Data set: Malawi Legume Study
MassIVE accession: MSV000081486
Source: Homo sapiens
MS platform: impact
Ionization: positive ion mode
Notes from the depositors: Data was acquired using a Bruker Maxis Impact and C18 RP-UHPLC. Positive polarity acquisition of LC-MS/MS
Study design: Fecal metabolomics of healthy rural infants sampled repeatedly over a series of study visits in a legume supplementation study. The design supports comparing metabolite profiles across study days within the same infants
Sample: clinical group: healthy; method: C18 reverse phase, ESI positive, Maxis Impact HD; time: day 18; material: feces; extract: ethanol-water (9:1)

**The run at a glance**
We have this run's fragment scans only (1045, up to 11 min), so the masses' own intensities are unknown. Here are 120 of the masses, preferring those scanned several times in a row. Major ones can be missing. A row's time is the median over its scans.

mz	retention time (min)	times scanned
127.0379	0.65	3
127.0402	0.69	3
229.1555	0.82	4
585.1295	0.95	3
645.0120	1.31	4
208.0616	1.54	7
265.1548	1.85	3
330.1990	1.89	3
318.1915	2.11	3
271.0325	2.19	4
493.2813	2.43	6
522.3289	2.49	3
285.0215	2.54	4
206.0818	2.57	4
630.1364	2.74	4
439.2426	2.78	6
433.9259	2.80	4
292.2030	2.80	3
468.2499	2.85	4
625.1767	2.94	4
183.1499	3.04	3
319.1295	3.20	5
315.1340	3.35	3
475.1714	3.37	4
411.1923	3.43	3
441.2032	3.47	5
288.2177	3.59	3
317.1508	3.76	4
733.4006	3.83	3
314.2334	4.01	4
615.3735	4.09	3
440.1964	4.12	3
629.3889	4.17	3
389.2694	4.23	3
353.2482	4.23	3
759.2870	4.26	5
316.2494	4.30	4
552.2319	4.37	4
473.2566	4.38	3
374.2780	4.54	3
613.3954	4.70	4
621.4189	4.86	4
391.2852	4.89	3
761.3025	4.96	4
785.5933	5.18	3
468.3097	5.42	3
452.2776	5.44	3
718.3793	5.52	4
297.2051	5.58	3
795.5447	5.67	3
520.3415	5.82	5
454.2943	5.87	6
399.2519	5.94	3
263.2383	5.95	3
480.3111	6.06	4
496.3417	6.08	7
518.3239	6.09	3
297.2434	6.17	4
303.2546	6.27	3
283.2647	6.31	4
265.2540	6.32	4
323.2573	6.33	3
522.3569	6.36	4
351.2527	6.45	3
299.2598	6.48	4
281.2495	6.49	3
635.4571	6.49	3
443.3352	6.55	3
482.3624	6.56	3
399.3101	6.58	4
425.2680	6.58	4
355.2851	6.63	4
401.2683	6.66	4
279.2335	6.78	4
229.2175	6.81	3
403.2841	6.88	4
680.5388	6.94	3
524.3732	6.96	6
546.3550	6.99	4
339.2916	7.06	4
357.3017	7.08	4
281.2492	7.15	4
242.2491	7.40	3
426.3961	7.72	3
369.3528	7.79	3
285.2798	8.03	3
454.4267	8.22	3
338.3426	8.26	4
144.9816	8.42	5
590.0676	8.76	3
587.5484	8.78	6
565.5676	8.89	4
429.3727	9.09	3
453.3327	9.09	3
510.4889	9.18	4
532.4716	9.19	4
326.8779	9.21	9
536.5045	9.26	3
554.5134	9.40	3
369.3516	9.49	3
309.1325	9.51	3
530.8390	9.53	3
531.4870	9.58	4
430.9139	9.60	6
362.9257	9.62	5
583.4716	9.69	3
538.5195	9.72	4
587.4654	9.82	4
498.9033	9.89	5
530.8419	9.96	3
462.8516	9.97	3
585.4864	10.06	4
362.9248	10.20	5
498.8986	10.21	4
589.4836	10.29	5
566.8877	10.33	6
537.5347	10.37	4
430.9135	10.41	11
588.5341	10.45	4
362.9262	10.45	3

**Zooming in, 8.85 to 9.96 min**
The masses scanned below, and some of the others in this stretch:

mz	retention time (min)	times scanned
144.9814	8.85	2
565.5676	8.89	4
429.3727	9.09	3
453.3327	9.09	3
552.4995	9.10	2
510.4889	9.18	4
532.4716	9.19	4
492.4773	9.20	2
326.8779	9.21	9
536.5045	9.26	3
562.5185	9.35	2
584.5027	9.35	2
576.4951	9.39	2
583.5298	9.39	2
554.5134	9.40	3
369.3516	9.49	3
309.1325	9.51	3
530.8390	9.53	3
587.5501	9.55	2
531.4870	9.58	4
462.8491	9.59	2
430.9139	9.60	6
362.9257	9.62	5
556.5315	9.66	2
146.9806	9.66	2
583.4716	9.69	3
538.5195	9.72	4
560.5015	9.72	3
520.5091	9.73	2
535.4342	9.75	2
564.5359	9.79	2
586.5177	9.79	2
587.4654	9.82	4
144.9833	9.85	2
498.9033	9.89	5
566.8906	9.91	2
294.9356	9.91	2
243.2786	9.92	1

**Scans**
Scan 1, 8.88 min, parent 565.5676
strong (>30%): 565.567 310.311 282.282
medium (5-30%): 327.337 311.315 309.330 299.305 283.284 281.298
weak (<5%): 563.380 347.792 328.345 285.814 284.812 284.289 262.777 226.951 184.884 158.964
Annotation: Likely N-[2-(hexadecanoylamino)ethyl]octadecanamide, CCCCCCCCCCCCCCCCCC(=O)NCCNC(=O)CCCCCCCCCCCCCCC or a close isomer (C36H72N2O2, [M+H]+).
Assigned peaks:
565.567: C36H73N2O2+ (precursor)
327.337: C20H43N2O+
310.311: C20H40NO+
309.330: C20H41N2+
299.305: C18H39N2O+
282.282: C18H36NO+
281.298: C18H37N2+

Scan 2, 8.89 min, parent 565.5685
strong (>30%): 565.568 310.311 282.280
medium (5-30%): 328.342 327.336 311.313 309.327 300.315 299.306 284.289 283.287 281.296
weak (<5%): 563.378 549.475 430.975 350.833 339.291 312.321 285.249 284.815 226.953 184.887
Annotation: Likely N-[2-(hexadecanoylamino)ethyl]octadecanamide, CCCCCCCCCCCCCCCCCC(=O)NCCNC(=O)CCCCCCCCCCCCCCC or a close isomer (C36H72N2O2, [M+H]+).
Assigned peaks:
565.568: C36H73N2O2+ (precursor)
327.336: C20H43N2O+
310.311: C20H40NO+
309.327: C20H41N2+
299.306: C18H39N2O+
282.280: C18H36NO+
281.296: C18H37N2+

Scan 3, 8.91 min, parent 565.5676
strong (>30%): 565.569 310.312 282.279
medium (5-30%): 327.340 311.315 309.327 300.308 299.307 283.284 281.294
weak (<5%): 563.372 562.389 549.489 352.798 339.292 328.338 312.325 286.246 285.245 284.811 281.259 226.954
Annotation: Likely N-[2-(hexadecanoylamino)ethyl]octadecanamide, CCCCCCCCCCCCCCCCCC(=O)NCCNC(=O)CCCCCCCCCCCCCCC or a close isomer (C36H72N2O2, [M+H]+).
Assigned peaks:
565.569: C36H73N2O2+ (precursor)
327.340: C20H43N2O+
312.325: C20H42NO+
310.312: C20H40NO+
309.327: C20H41N2+
299.307: C18H39N2O+
282.279: C18H36NO+
281.294: C18H37N2+

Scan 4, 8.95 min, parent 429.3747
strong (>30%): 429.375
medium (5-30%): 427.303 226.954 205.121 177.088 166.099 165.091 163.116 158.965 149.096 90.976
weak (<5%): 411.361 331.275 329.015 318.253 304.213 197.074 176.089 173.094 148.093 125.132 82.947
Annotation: Ion formula probably C29H49O2+.

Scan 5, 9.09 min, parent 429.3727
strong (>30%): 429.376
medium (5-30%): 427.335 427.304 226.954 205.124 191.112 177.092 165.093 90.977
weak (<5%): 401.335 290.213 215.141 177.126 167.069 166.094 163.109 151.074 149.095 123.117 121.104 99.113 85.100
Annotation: Ion formula probably C29H49O2+.

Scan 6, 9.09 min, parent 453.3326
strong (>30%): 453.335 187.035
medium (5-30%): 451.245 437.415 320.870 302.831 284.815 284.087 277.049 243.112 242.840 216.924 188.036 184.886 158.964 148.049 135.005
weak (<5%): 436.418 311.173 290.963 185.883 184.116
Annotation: Ion formula probably C30H45O3+. This scan alone may not settle the call. Some main peaks are unassigned, so the spectrum may be mixed.

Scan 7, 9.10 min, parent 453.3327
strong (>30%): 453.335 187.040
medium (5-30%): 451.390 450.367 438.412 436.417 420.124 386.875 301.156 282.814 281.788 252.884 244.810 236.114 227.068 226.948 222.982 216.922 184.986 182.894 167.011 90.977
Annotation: Ion formula probably C30H45O3+. This scan alone may not settle the call.

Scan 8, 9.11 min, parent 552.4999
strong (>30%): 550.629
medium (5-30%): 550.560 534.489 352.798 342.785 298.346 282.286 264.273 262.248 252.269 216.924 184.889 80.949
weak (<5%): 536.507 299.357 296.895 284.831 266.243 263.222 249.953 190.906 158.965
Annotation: Ion formula probably C34H66NO4+. Some main peaks are unassigned, so the spectrum may be mixed.

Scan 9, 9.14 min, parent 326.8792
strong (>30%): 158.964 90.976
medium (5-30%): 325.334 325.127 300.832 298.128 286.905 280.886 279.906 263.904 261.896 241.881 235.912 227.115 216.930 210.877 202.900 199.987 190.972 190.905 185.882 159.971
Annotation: Reads as inorganic or metal-containing ion. This scan alone may not settle the call.

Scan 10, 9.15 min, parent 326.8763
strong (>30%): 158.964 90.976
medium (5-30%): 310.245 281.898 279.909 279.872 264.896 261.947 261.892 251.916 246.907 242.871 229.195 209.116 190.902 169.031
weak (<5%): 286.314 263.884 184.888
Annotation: Reads as inorganic or metal-containing ion.

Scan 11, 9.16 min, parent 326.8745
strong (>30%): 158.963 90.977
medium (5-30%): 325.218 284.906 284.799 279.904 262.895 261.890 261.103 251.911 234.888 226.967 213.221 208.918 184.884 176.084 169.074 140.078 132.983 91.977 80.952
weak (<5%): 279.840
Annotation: Reads as inorganic or metal-containing ion.

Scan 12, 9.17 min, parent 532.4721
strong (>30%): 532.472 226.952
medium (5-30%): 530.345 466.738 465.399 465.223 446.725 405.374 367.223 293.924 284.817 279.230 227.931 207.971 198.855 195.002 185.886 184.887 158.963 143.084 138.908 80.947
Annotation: Composition C32H63NNaO3+; not identified further. Another ion of the same compound would help confirm this.

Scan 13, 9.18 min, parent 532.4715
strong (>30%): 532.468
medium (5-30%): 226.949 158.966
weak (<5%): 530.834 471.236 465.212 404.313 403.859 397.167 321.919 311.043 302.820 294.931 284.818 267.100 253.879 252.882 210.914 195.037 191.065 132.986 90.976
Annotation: Composition C32H63NNaO3+; not identified further. Another ion of the same compound would help confirm this.

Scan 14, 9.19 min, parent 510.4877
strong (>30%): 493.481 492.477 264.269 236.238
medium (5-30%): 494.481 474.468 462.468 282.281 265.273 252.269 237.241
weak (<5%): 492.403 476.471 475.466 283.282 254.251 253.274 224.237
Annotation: Fragments are those of a ceramide. Mass fits Cer 32:1;O2, C32H63NO3, as [M+H]+. Sum composition; the individual chains are not resolved.
Assigned peaks:
492.477: C32H62NO2+ loss of H2O
474.468: C32H60NO+ loss of 2 H2O
462.468: C31H60NO+ loss of CH4O2
282.281: C18H36NO+
264.269: C18H34N+
254.251: C16H32NO+
252.269: C17H34N+
236.238: C16H30N+

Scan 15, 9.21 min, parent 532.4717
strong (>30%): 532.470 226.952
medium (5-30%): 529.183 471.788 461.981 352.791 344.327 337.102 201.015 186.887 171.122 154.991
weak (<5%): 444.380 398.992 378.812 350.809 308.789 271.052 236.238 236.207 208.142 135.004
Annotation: Comes out with scan 14, and the two masses fit one molecule, C32H63NO3, as [M+H]+ there and [M+Na]+ here. So this ion is probably C32H63NNaO3+.

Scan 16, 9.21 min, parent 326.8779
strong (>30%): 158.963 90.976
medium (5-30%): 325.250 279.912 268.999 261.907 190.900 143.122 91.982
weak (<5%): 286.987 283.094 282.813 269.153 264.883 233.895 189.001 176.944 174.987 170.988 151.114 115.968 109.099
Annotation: Probably not a sample metabolite as such: salt cluster ion, C2H6O6Cl2Na4K+. This scan alone may not settle the call.

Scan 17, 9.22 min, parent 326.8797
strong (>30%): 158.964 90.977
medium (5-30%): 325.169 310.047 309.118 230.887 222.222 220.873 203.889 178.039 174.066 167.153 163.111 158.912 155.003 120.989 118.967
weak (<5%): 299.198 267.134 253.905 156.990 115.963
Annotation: Probably not a sample metabolite as such: salt cluster ion, C2H4O4Cl2F3Na3K+. This scan alone may not settle the call.

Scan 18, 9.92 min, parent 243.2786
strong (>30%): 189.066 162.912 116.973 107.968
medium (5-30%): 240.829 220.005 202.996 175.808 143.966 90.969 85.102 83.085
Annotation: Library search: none. No confident formula. By mass alone: 85.102 C6H13+.

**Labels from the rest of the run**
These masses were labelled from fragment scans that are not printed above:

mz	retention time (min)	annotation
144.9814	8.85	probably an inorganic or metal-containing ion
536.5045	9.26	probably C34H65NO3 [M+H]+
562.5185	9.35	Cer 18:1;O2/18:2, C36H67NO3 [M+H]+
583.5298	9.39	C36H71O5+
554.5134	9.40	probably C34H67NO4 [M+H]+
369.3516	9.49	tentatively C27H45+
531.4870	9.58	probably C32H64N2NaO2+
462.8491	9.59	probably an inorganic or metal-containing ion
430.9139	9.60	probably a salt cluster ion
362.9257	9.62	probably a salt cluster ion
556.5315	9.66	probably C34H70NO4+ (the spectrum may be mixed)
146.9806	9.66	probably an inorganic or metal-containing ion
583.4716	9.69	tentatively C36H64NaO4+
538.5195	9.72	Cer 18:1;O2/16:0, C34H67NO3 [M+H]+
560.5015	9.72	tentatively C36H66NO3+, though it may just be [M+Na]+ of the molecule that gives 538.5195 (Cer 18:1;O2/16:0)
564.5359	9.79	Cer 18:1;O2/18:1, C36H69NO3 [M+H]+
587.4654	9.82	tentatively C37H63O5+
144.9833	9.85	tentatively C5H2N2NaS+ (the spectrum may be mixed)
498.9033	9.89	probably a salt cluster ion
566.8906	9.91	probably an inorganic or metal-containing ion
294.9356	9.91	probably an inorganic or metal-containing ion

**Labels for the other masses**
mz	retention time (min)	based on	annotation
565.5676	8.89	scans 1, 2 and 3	likely N-[2-(hexadecanoylamino)ethyl]octadecanamide or an isomer, C36H72N2O2 [M+H]+, usually a lab contaminant
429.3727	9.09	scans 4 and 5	tentatively C29H49O2+
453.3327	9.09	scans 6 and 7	tentatively C30H45O3+ (the spectrum may be mixed)
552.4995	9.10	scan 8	tentatively C34H66NO4+ (the spectrum may be mixed)
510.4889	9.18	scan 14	Cer 32:1;O2, C32H63NO3 [M+H]+
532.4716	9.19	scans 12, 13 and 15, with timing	probably [M+Na]+ of the molecule that gives 510.4889 (Cer 32:1;O2)
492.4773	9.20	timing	probably [M+H-H2O]+ of the molecule that gives 510.4889 (Cer 32:1;O2)
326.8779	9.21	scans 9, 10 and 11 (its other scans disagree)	probably an inorganic or metal-containing ion
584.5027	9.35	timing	probably [M+Na]+ of the molecule that gives 562.5185 (Cer 18:1;O2/18:2)
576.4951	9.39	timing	probably [M+Na]+ of the molecule that gives 554.5134 (C34H67NO4)
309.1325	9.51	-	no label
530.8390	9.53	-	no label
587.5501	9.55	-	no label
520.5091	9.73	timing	probably [M+H-H2O]+ of the molecule that gives 538.5195 (Cer 18:1;O2/16:0)
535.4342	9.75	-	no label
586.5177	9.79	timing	probably [M+Na]+ of the molecule that gives 564.5359 (Cer 18:1;O2/18:1)
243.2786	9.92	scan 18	no label

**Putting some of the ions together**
- At 9.18 min, 3 masses probably come from one molecule, Cer 32:1;O2 (C32H63NO3): 510.4889 [M+H]+, 532.4716 [M+Na]+ and 492.4773 [M+H-H2O]+.
- At 9.35 min, 2 masses probably come from one molecule, Cer 18:1;O2/18:2 (C36H67NO3): 562.5185 [M+H]+ and 584.5027 [M+Na]+.
- At 9.40 min, 2 masses probably come from one molecule, C34H67NO4: 554.5134 [M+H]+ and 576.4951 [M+Na]+.
- At 9.72 min, 2 masses probably come from one molecule, Cer 18:1;O2/16:0 (C34H67NO3): 538.5195 [M+H]+ and 520.5091 [M+H-H2O]+.
- At 9.79 min, 2 masses probably come from one molecule, Cer 18:1;O2/18:1 (C36H69NO3): 564.5359 [M+H]+ and 586.5177 [M+Na]+.